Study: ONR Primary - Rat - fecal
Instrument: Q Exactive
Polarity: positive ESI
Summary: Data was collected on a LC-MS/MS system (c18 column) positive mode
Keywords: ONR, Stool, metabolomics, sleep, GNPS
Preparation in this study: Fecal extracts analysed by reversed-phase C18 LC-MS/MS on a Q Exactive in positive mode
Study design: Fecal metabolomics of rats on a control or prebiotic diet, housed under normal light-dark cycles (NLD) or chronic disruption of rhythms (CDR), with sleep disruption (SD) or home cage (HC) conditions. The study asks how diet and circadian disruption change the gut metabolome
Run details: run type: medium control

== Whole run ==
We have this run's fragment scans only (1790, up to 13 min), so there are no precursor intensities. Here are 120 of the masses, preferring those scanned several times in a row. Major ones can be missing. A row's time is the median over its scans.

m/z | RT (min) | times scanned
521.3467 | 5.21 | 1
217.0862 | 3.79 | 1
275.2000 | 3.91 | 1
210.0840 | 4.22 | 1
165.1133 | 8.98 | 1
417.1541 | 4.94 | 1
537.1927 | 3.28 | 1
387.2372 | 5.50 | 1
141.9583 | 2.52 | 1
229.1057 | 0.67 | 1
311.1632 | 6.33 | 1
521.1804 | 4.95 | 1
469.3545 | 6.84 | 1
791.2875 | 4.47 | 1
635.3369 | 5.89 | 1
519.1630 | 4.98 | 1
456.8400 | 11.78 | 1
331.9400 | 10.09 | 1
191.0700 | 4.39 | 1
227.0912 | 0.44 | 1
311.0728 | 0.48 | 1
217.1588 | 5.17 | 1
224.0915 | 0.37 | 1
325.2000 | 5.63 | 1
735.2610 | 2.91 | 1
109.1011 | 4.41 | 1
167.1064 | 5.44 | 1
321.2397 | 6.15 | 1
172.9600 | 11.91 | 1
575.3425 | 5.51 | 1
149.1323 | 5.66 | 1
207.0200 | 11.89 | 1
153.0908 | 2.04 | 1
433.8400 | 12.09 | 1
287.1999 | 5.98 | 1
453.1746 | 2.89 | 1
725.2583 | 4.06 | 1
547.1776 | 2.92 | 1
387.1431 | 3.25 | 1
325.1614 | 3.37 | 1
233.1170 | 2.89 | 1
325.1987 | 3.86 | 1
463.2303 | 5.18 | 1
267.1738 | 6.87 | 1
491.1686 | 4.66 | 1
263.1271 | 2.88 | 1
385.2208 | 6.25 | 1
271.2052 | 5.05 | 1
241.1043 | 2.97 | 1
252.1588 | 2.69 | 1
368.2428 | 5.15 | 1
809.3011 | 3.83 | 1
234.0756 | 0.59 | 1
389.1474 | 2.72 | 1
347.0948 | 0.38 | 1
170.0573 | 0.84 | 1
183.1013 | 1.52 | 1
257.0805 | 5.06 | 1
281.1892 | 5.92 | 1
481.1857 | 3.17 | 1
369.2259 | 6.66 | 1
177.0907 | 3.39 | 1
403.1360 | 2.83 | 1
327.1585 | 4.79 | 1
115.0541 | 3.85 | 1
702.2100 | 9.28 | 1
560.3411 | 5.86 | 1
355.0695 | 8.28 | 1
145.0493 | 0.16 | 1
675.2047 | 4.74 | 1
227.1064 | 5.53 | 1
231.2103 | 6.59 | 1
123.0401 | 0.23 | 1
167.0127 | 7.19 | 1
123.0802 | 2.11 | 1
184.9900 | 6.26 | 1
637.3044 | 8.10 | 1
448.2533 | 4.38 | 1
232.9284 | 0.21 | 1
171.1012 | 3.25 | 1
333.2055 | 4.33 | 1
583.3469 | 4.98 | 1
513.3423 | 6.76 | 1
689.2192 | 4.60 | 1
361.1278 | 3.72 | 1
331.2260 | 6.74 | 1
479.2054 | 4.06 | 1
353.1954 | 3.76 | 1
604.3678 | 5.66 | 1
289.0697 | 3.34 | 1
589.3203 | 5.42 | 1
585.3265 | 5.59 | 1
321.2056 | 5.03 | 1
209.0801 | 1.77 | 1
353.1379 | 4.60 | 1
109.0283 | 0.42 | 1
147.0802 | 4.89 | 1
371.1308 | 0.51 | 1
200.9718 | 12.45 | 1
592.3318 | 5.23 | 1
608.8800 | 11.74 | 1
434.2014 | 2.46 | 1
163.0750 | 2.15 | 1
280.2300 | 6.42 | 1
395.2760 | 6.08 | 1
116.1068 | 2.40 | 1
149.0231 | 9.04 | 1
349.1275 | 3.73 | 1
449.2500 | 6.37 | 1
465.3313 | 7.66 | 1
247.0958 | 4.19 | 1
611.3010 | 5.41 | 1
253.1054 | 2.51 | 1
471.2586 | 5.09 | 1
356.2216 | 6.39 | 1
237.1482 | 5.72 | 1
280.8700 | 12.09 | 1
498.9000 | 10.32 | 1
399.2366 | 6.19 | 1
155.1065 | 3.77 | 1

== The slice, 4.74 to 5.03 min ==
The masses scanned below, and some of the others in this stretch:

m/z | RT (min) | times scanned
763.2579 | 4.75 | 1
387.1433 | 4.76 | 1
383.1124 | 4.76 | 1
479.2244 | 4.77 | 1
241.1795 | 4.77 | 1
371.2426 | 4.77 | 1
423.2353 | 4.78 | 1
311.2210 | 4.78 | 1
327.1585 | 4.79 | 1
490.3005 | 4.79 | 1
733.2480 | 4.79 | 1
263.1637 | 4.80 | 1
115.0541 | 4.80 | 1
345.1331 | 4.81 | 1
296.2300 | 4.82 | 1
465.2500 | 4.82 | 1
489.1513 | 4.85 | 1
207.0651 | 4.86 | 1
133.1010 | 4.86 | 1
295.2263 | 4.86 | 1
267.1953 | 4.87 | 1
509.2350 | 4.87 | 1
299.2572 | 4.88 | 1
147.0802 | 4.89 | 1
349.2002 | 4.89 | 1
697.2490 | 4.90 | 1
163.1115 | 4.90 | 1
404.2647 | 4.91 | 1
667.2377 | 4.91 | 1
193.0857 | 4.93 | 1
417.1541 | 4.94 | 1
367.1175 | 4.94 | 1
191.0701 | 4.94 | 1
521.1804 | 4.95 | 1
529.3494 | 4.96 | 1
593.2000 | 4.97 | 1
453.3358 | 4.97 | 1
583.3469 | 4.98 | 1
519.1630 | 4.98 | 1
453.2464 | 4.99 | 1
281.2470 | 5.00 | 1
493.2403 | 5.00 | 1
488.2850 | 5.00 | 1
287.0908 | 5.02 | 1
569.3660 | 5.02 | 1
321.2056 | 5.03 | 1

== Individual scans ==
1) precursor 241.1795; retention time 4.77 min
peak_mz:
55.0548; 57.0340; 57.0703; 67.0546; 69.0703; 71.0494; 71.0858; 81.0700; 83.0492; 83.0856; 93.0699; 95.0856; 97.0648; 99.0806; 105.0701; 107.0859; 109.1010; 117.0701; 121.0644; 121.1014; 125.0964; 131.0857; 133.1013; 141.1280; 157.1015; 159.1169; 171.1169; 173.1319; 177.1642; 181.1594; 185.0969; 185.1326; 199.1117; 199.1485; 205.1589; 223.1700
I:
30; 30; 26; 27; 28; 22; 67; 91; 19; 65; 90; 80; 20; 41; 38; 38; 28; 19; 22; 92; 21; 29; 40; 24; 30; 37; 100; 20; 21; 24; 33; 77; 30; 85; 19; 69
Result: Ion formula C14H25O3+; adduct and structure open. Estimated probability 0.97.
Fragment ions: 55.0548 = C4H7+; 57.0340 = C3H5O+; 57.0703 = C4H9+; 67.0546 = C5H7+; 69.0703 = C5H9+; 71.0494 = C4H7O+; 71.0858 = C5H11+; 81.0700 = C6H9+; 83.0492 = C5H7O+; 83.0856 = C6H11+; 93.0699 = C7H9+; 95.0856 = C7H11+; 97.0648 = C6H9O+; 99.0806 = C6H11O+; 105.0701 = C8H9+; 107.0859 = C8H11+; 109.1010 = C8H13+; 117.0701 = C9H9+; 121.0644 = C8H9O+; 121.1014 = C9H13+; 125.0964 = C8H13O+; 131.0857 = C10H11+; 141.1280 = C9H17O+; 157.1015 = C12H13+; 159.1169 = C12H15+; 171.1169 = C13H15+; 173.1319 = C13H17+; 177.1642 = C13H21+ (CH2O2 + H2O lost); 181.1594 = C12H21O+ (C2H4O2 lost); 205.1589 = C14H21O+ (2 H2O lost); 223.1700 = C14H23O2+ (H2O lost)

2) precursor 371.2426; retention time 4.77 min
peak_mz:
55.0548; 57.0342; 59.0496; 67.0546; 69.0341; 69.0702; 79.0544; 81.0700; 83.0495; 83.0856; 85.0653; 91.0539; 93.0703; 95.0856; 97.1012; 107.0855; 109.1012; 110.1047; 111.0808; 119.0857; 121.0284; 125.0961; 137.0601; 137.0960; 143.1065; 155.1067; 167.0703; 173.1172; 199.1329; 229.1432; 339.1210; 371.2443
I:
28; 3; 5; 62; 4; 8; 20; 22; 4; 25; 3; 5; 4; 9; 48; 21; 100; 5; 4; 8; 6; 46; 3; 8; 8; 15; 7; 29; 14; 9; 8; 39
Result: C20H35O6+; most likely C20H34O6 as [M+H]+. No structure assigned. Estimated probability 0.80.
Fragment ions: 55.0548 = C4H7+; 59.0496 = C3H7O+; 67.0546 = C5H7+; 69.0702 = C5H9+; 79.0544 = C6H7+; 81.0700 = C6H9+; 83.0856 = C6H11+; 91.0539 = C7H7+; 95.0856 = C7H11+; 97.1012 = C7H13+; 107.0855 = C8H11+; 109.1012 = C8H13+; 119.0857 = C9H11+; 121.0284 = C7H5O2+; 125.0961 = C8H13O+; 137.0960 = C9H13O+; 143.1065 = C8H15O2+; 155.1067 = C9H15O2+; 167.0703 = C9H11O3+; 173.1172 = C9H17O3+; 199.1329 = C11H19O3+; 229.1432 = C12H21O4+; 371.2443 = precursor

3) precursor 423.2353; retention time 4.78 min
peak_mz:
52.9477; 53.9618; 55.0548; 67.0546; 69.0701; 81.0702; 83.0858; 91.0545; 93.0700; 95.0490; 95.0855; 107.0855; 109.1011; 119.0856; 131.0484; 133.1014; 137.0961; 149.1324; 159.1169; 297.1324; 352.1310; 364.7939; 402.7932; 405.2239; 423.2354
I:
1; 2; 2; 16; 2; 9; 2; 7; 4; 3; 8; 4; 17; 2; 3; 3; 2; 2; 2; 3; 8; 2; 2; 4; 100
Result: Tentative composition C21H36NaO7+. Another ion of the same compound would help confirm this. Estimated probability 0.62.
Fragment ions: 55.0548 = C4H7+; 67.0546 = C5H7+; 69.0701 = C5H9+; 81.0702 = C6H9+; 83.0858 = C6H11+; 91.0545 = C7H7+; 93.0700 = C7H9+; 95.0490 = C6H7O+; 95.0855 = C7H11+; 107.0855 = C8H11+; 109.1011 = C8H13+; 119.0856 = C9H11+; 131.0484 = C9H7O+; 133.1014 = C10H13+; 137.0961 = C9H13O+; 149.1324 = C11H17+; 159.1169 = C12H15+; 297.1324 = C15H21O6+; 405.2239 = C21H34NaO6+ (H2O lost); 423.2354 = precursor

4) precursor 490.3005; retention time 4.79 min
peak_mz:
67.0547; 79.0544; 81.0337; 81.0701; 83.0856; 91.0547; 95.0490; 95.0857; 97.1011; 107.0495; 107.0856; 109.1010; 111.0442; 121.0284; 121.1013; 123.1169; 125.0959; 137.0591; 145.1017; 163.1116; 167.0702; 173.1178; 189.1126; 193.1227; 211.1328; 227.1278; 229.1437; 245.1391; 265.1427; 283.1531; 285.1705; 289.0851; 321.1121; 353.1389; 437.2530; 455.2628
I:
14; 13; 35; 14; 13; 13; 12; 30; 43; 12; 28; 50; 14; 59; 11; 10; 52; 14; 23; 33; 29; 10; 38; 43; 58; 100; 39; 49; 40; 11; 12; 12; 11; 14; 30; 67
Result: Tentative composition C24H44NO9+. Estimated probability 0.53.
Fragment ions: 67.0547 = C5H7+; 79.0544 = C6H7+; 81.0337 = C5H5O+; 81.0701 = C6H9+; 83.0856 = C6H11+; 91.0547 = C7H7+; 95.0490 = C6H7O+; 95.0857 = C7H11+; 97.1011 = C7H13+; 107.0495 = C7H7O+; 107.0856 = C8H11+; 109.1010 = C8H13+; 111.0442 = C6H7O2+; 121.0284 = C7H5O2+; 121.1013 = C9H13+; 123.1169 = C9H15+; 125.0959 = C8H13O+; 137.0591 = C8H9O2+; 145.1017 = C11H13+; 163.1116 = C11H15O+; 167.0702 = C9H11O3+; 173.1178 = C9H17O3+; 189.1126 = C9H17O4+; 193.1227 = C12H17O2+; 211.1328 = C12H19O3+; 227.1278 = C12H19O4+; 229.1437 = C12H21O4+; 245.1391 = C12H21O5+; 265.1427 = C15H21O4+; 283.1531 = C15H23O5+; 285.1705 = C15H25O5+; 437.2530 = C24H37O7+ (2 H2O + NH3 lost); 455.2628 = C24H39O8+ (H2O + NH3 lost)

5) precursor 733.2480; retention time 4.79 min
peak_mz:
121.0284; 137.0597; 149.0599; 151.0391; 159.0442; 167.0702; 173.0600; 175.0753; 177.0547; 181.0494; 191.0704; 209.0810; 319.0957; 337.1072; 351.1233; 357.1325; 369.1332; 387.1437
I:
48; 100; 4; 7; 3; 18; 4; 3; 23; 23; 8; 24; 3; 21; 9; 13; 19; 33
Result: Formula candidates: C39H41O14+, score 0.75; C27H45N2O21+, score 0.19. Top candidate: [M+H]+ of C39H40O14. If C39H41O14+: fragment formulas: 387.1437 C21H23O7+, 369.1332 C21H21O6+, 357.1325 C20H21O6+, 351.1233 C21H19O5+, 337.1072 C20H17O5+, 209.0810 C11H13O4+, 191.0704 C11H11O3+, 181.0494 C9H9O4+, 177.0547 C10H9O3+, 167.0702 C9H11O3+, 151.0391 C8H7O3+, 137.0597 C8H9O2+, 121.0284 C7H5O2+. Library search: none.

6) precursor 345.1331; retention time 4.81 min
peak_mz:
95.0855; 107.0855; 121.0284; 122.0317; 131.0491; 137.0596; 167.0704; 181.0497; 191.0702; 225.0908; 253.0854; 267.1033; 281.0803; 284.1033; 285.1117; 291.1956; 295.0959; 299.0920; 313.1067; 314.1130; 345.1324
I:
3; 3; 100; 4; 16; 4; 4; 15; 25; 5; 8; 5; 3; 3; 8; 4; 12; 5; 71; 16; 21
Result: Tentative composition C19H21O6+. Estimated probability 0.59.
Fragment ions: 121.0284 = C7H5O2+; 131.0491 = C9H7O+; 181.0497 = C9H9O4+; 191.0702 = C11H11O3+; 225.0908 = C15H13O2+; 253.0854 = C16H13O3+ (C3H8O3 lost); 285.1117 = C17H17O4+ (C2H4O2 lost); 295.0959 = C18H15O4+; 299.0920 = C17H15O5+ (C2H6O lost); 313.1067 = C18H17O5+ (CH4O lost); 345.1324 = precursor

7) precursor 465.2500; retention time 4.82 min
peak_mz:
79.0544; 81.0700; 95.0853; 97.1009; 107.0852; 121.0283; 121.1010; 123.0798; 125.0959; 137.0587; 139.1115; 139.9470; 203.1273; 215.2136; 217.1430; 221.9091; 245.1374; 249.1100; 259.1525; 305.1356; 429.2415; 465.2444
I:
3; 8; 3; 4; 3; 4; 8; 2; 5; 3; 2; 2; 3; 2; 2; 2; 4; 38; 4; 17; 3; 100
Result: By mass alone: 139.1115 C9H15O+, 125.0959 C8H13O+, 121.1010 C9H13+, 107.0852 C8H11+, 97.1009 C7H13+, 95.0853 C7H11+, 81.0700 C6H9+, 79.0544 C6H7+. Formula: undetermined. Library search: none.

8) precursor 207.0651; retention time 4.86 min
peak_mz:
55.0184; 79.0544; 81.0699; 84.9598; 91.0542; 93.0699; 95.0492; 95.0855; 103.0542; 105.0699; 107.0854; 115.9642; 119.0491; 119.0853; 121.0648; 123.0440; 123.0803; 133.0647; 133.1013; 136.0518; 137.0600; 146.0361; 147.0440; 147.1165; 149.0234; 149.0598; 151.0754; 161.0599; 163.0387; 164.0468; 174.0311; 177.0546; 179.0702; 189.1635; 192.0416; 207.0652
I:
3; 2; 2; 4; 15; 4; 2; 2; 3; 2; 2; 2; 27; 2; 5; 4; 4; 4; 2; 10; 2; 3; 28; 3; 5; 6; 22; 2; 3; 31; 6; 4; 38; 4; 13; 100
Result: C11H11O4+; most likely C11H10O4 as [M+H]+. No structure assigned. Estimated probability 0.95.
Fragment ions: 55.0184 = C3H3O+; 79.0544 = C6H7+; 91.0542 = C7H7+; 93.0699 = C7H9+; 95.0492 = C6H7O+; 103.0542 = C8H7+; 105.0699 = C8H9+; 107.0854 = C8H11+ (C3O4 lost); 119.0491 = C8H7O+ (C3H4O3 lost); 119.0853 = C9H11+ (C2O4 lost); 121.0648 = C8H9O+ (C3H2O3 lost); 123.0440 = C7H7O2+ (C4H4O2 lost); 123.0803 = C8H11O+ (C3O3 lost); 133.0647 = C9H9O+ (C2H2O3 lost); 136.0518 = C8H8O2+•; 137.0600 = C8H9O2+ (C3H2O2 lost); 147.0440 = C9H7O2+ (C2H4O2 lost); 149.0234 = C8H5O3+ (C3H6O lost); 149.0598 = C9H9O2+ (C2H2O2 lost); 151.0754 = C9H11O2+ (C2O2 lost); 161.0599 = C10H9O2+ (CH2O2 lost); 163.0387 = C9H7O3+ (C2H4O lost); 164.0468 = C9H8O3+•; 174.0311 = C10H6O3+•; 177.0546 = C10H9O3+ (CH2O lost); 179.0702 = C10H11O3+ (CO lost); 192.0416 = C10H8O4+•; 207.0652 = precursor

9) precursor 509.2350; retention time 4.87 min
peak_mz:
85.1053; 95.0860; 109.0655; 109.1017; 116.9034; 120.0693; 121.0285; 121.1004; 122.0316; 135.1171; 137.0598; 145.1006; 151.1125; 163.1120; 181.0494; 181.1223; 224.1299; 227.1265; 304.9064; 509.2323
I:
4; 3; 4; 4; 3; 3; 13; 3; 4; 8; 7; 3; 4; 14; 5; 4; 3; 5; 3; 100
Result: By mass alone: 163.1120 C11H15O+, 145.1006 C11H13+, 137.0598 C8H9O2+, 135.1171 C10H15+, 109.1017 C8H13+, 95.0860 C7H11+. Formula: undetermined. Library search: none.

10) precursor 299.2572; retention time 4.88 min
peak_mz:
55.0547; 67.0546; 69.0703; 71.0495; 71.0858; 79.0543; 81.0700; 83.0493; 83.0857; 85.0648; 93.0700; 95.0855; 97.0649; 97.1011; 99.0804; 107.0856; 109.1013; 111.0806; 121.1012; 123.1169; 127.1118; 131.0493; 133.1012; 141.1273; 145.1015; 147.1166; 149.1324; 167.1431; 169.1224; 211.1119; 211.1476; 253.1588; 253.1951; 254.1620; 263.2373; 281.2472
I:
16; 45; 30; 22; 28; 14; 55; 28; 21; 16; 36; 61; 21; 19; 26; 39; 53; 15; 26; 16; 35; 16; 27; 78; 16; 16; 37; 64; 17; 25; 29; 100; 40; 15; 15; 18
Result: C18H35O3+; most likely C18H34O3 as [M+H]+. No structure assigned. Estimated probability 0.86.
Fragment ions: 55.0547 = C4H7+; 67.0546 = C5H7+; 69.0703 = C5H9+; 71.0495 = C4H7O+; 71.0858 = C5H11+; 79.0543 = C6H7+; 81.0700 = C6H9+; 83.0493 = C5H7O+; 83.0857 = C6H11+; 85.0648 = C5H9O+; 93.0700 = C7H9+; 95.0855 = C7H11+; 97.0649 = C6H9O+; 97.1011 = C7H13+; 99.0804 = C6H11O+; 107.0856 = C8H11+; 109.1013 = C8H13+; 111.0806 = C7H11O+; 121.1012 = C9H13+; 123.1169 = C9H15+; 127.1118 = C8H15O+; 133.1012 = C10H13+; 141.1273 = C9H17O+; 145.1015 = C11H13+; 147.1166 = C11H15+; 149.1324 = C11H17+; 167.1431 = C11H19O+; 169.1224 = C10H17O2+; 263.2373 = C18H31O+ (2 H2O lost); 281.2472 = C18H33O2+ (H2O lost)

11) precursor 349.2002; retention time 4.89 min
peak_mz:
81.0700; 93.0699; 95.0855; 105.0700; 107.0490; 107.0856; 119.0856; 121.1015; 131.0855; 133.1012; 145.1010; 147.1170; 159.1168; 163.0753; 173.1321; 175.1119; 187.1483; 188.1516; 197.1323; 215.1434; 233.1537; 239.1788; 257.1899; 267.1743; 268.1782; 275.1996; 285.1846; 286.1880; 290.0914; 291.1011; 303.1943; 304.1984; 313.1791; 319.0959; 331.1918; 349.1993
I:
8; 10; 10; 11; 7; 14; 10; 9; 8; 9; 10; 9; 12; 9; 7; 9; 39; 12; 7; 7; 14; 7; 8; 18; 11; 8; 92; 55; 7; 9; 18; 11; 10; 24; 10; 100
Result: C20H29O5+; most likely C20H28O5 as [M+H]+. No structure assigned. Estimated probability 0.92.
Fragment ions: 81.0700 = C6H9+; 93.0699 = C7H9+; 95.0855 = C7H11+; 105.0700 = C8H9+; 107.0490 = C7H7O+; 107.0856 = C8H11+; 119.0856 = C9H11+; 121.1015 = C9H13+; 131.0855 = C10H11+; 133.1012 = C10H13+; 145.1010 = C11H13+; 147.1170 = C11H15+; 159.1168 = C12H15+; 163.0753 = C10H11O2+; 173.1321 = C13H17+; 175.1119 = C12H15O+; 187.1483 = C14H19+; 197.1323 = C15H17+; 215.1434 = C15H19O+; 233.1537 = C15H21O2+; 239.1788 = C18H23+; 257.1899 = C18H25O+ (C2H4O4 lost); 267.1743 = C19H23O+; 275.1996 = C18H27O2+ (C2H2O3 lost); 285.1846 = C19H25O2+ (CH2O2 + H2O lost); 303.1943 = C19H27O3+ (CH2O2 lost); 313.1791 = C20H25O3+ (2 H2O lost); 349.1993 = precursor

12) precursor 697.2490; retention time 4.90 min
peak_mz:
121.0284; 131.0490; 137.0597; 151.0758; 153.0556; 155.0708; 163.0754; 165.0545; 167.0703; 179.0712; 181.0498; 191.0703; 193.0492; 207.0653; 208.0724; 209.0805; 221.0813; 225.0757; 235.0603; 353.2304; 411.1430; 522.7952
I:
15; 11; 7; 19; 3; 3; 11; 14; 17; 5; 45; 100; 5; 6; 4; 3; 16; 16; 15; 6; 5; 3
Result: By mass alone: 167.0703 C9H11O3+, 151.0758 C9H11O2+. Formula candidates: C37H37N4O10+, score 0.14. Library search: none.

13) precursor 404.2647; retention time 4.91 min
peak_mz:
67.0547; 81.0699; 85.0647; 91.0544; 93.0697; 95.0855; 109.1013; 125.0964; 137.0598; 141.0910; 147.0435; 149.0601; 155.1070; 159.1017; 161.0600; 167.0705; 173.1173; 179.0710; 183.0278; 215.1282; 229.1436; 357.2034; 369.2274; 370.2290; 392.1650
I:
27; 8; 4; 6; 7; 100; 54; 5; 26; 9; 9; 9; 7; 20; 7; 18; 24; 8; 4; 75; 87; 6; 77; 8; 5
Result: Tentative composition C20H38NO7+. A better scan would help confirm this. Estimated probability 0.68.
Fragment ions: 67.0547 = C5H7+; 81.0699 = C6H9+; 91.0544 = C7H7+; 93.0697 = C7H9+; 95.0855 = C7H11+; 109.1013 = C8H13+; 125.0964 = C8H13O+; 137.0598 = C8H9O2+; 141.0910 = C8H13O2+; 147.0435 = C9H7O2+; 149.0601 = C9H9O2+; 155.1070 = C9H15O2+; 159.1017 = C8H15O3+; 161.0600 = C10H9O2+; 167.0705 = C9H11O3+; 173.1173 = C9H17O3+; 179.0710 = C10H11O3+; 183.0278 = C8H7O5+; 215.1282 = C11H19O4+; 229.1436 = C12H21O4+; 369.2274 = C20H33O6+ (H2O + NH3 lost)

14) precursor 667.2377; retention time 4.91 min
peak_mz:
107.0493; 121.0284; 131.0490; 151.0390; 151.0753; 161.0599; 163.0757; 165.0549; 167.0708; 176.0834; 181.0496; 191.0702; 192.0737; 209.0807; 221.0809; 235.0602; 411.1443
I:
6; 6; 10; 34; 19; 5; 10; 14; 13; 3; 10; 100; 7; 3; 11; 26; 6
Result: Tentative composition C35H39O13+. Estimated probability 0.53.
Fragment ions: 107.0493 = C7H7O+; 121.0284 = C7H5O2+; 131.0490 = C9H7O+; 151.0390 = C8H7O3+; 151.0753 = C9H11O2+; 161.0599 = C10H9O2+; 163.0757 = C10H11O2+; 165.0549 = C9H9O3+; 167.0708 = C9H11O3+; 181.0496 = C9H9O4+; 191.0702 = C11H11O3+; 221.0809 = C12H13O4+; 235.0602 = C12H11O5+; 411.1443 = C23H23O7+

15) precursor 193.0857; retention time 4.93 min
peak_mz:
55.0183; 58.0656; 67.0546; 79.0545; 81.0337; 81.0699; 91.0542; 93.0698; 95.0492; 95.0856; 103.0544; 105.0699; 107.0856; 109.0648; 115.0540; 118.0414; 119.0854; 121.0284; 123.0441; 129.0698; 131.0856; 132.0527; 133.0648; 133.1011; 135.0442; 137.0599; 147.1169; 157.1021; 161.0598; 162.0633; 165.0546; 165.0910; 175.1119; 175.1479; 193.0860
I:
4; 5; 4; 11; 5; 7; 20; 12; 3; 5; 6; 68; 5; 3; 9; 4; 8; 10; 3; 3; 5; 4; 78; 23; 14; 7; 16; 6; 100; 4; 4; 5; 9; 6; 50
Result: Ion formula C11H13O3+; adduct and structure open. Estimated probability 1.00.
Fragment ions: 79.0545 = C6H7+; 81.0337 = C5H5O+; 81.0699 = C6H9+; 91.0542 = C7H7+; 93.0698 = C7H9+; 95.0856 = C7H11+ (C4H2O3 lost); 103.0544 = C8H7+ (C3H6O3 lost); 105.0699 = C8H9+ (C3H4O3 lost); 107.0856 = C8H11+ (C3H2O3 lost); 115.0540 = C9H7+ (C2H6O3 lost); 119.0854 = C9H11+ (C2H2O3 lost); 121.0284 = C7H5O2+ (C4H8O lost); 131.0856 = C10H11+ (CH2O3 lost); 133.0648 = C9H9O+ (C2H4O2 lost); 135.0442 = C8H7O2+ (C3H6O lost); 137.0599 = C8H9O2+ (C3H4O lost); 161.0598 = C10H9O2+ (CH4O lost); 165.0910 = C10H13O2+ (CO lost); 193.0860 = precursor

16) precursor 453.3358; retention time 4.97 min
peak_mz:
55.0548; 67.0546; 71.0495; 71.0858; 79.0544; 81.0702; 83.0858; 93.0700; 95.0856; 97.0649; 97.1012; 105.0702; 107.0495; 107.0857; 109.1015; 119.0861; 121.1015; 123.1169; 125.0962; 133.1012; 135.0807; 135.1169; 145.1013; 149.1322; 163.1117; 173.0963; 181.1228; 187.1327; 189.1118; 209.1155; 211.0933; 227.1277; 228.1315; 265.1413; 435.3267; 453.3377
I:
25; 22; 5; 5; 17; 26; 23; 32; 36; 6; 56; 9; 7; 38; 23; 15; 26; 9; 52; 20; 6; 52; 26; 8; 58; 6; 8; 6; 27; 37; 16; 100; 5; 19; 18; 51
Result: Tentative composition C30H45O3+. Estimated probability 0.81.
Fragment ions: 55.0548 = C4H7+; 67.0546 = C5H7+; 71.0495 = C4H7O+; 71.0858 = C5H11+; 79.0544 = C6H7+; 81.0702 = C6H9+; 83.0858 = C6H11+; 93.0700 = C7H9+; 95.0856 = C7H11+; 97.0649 = C6H9O+; 97.1012 = C7H13+; 105.0702 = C8H9+; 107.0495 = C7H7O+; 107.0857 = C8H11+; 109.1015 = C8H13+; 119.0861 = C9H11+; 121.1015 = C9H13+; 123.1169 = C9H15+; 125.0962 = C8H13O+; 133.1012 = C10H13+; 135.0807 = C9H11O+; 135.1169 = C10H15+; 145.1013 = C11H13+; 149.1322 = C11H17+; 163.1117 = C11H15O+; 173.0963 = C12H13O+; 181.1228 = C11H17O2+; 187.1327 = C10H19O3+; 435.3267 = C30H43O2+ (H2O lost); 453.3377 = precursor

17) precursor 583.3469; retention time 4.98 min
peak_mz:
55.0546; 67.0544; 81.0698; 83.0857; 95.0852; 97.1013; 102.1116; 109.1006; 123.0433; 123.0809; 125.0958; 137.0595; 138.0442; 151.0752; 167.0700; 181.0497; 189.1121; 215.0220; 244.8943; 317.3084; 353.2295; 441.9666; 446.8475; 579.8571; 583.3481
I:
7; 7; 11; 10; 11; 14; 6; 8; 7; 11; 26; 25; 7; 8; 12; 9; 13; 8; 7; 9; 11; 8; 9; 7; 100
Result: By mass alone: 125.0958 C8H13O+, 123.0809 C8H11O+, 109.1006 C8H13+, 97.1013 C7H13+, 95.0852 C7H11+, 83.0857 C6H11+, 81.0698 C6H9+, 67.0544 C5H7+, 55.0546 C4H7+. Formula: undetermined. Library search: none.

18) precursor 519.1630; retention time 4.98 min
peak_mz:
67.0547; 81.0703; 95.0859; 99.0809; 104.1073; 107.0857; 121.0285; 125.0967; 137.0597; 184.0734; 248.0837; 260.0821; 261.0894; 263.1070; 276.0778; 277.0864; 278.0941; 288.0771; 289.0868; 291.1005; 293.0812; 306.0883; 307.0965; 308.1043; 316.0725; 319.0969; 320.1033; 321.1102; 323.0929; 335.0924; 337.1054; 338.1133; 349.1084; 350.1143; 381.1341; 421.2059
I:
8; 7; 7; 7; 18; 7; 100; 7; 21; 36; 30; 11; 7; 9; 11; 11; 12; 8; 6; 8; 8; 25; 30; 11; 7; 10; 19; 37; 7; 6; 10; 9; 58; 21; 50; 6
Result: By mass alone: 107.0857 C8H11+, 104.1073 C5H14NO+, 99.0809 C6H11O+, 95.0859 C7H11+, 81.0703 C6H9+, 67.0547 C5H7+. Commonly read as 104.1073 (choline), though other structures fit. Formula: undetermined. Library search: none.

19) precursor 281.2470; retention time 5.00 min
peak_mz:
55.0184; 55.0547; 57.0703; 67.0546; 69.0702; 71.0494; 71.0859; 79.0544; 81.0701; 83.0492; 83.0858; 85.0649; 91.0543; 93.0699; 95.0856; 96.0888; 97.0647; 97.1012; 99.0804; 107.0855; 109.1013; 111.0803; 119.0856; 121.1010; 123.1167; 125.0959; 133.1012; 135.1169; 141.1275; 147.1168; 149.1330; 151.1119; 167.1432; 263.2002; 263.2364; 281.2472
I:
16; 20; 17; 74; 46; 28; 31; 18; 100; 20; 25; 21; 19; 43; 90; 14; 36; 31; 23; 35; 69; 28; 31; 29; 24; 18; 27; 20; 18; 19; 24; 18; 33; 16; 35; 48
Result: Tentatively the lipid FA 18:1;O (C18H34O3, [M+H-H2O]+). Estimated probability 0.55.
Fragment ions: 55.0184 = C3H3O+; 55.0547 = C4H7+; 57.0703 = C4H9+; 67.0546 = C5H7+; 69.0702 = C5H9+; 71.0494 = C4H7O+; 71.0859 = C5H11+; 79.0544 = C6H7+; 81.0701 = C6H9+; 83.0492 = C5H7O+; 83.0858 = C6H11+; 85.0649 = C5H9O+; 91.0543 = C7H7+; 93.0699 = C7H9+; 95.0856 = C7H11+; 97.0647 = C6H9O+; 97.1012 = C7H13+; 99.0804 = C6H11O+; 107.0855 = C8H11+; 109.1013 = C8H13+; 111.0803 = C7H11O+; 119.0856 = C9H11+; 121.1010 = C9H13+; 123.1167 = C9H15+; 125.0959 = C8H13O+; 133.1012 = C10H13+; 135.1169 = C10H15+; 141.1275 = C9H17O+; 147.1168 = C11H15+; 149.1330 = C11H17+; 151.1119 = C10H15O+; 167.1432 = C11H19O+; 263.2364 = C18H31O+ (H2O lost); 281.2472 = precursor

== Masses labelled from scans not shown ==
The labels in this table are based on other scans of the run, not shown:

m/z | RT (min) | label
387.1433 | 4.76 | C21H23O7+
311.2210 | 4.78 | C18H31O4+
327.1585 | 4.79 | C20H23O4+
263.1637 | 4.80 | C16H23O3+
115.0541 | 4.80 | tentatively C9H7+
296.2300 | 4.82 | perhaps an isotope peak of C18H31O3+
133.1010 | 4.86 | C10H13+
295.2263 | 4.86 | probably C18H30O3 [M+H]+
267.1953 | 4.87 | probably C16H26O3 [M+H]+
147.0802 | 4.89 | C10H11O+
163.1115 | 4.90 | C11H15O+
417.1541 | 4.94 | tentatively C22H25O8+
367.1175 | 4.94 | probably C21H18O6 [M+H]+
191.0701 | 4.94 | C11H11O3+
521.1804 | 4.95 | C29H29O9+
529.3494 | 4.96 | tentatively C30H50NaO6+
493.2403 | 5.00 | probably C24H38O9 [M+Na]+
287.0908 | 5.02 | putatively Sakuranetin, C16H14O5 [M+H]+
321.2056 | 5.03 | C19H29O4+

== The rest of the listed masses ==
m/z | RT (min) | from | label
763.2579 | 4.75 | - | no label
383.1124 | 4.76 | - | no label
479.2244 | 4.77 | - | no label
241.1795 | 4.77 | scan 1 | C14H25O3+
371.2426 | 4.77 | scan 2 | probably C20H34O6 [M+H]+
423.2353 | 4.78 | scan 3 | tentatively C21H36NaO7+
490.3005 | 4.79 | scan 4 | tentatively C24H44NO9+
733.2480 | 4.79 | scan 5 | no label
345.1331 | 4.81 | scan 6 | tentatively C19H21O6+
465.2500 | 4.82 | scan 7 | no label
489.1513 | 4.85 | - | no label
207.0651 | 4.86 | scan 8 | probably C11H10O4 [M+H]+
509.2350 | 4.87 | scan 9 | no label
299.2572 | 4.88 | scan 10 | probably C18H34O3 [M+H]+
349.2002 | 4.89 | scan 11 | probably C20H28O5 [M+H]+
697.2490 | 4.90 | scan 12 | no label
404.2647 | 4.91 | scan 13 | tentatively C20H38NO7+
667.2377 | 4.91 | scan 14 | tentatively C35H39O13+
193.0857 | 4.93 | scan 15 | C11H13O3+
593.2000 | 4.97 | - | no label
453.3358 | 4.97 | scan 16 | tentatively C30H45O3+
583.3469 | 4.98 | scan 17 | no label
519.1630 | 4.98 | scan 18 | no label
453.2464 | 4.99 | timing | probably [M+H-H2O]+ of the molecule that gives 493.2403 (C24H38O9)
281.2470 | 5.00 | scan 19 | tentatively FA 18:1;O, C18H34O3 [M+H-H2O]+
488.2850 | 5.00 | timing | probably [M+NH4]+ of the molecule that gives 493.2403 (C24H38O9)
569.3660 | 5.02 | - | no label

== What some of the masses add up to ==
- At 5.00 min, 3 masses probably come from one molecule, C24H38O9: 493.2403 [M+Na]+, 488.2850 [M+NH4]+ and 453.2464 [M+H-H2O]+.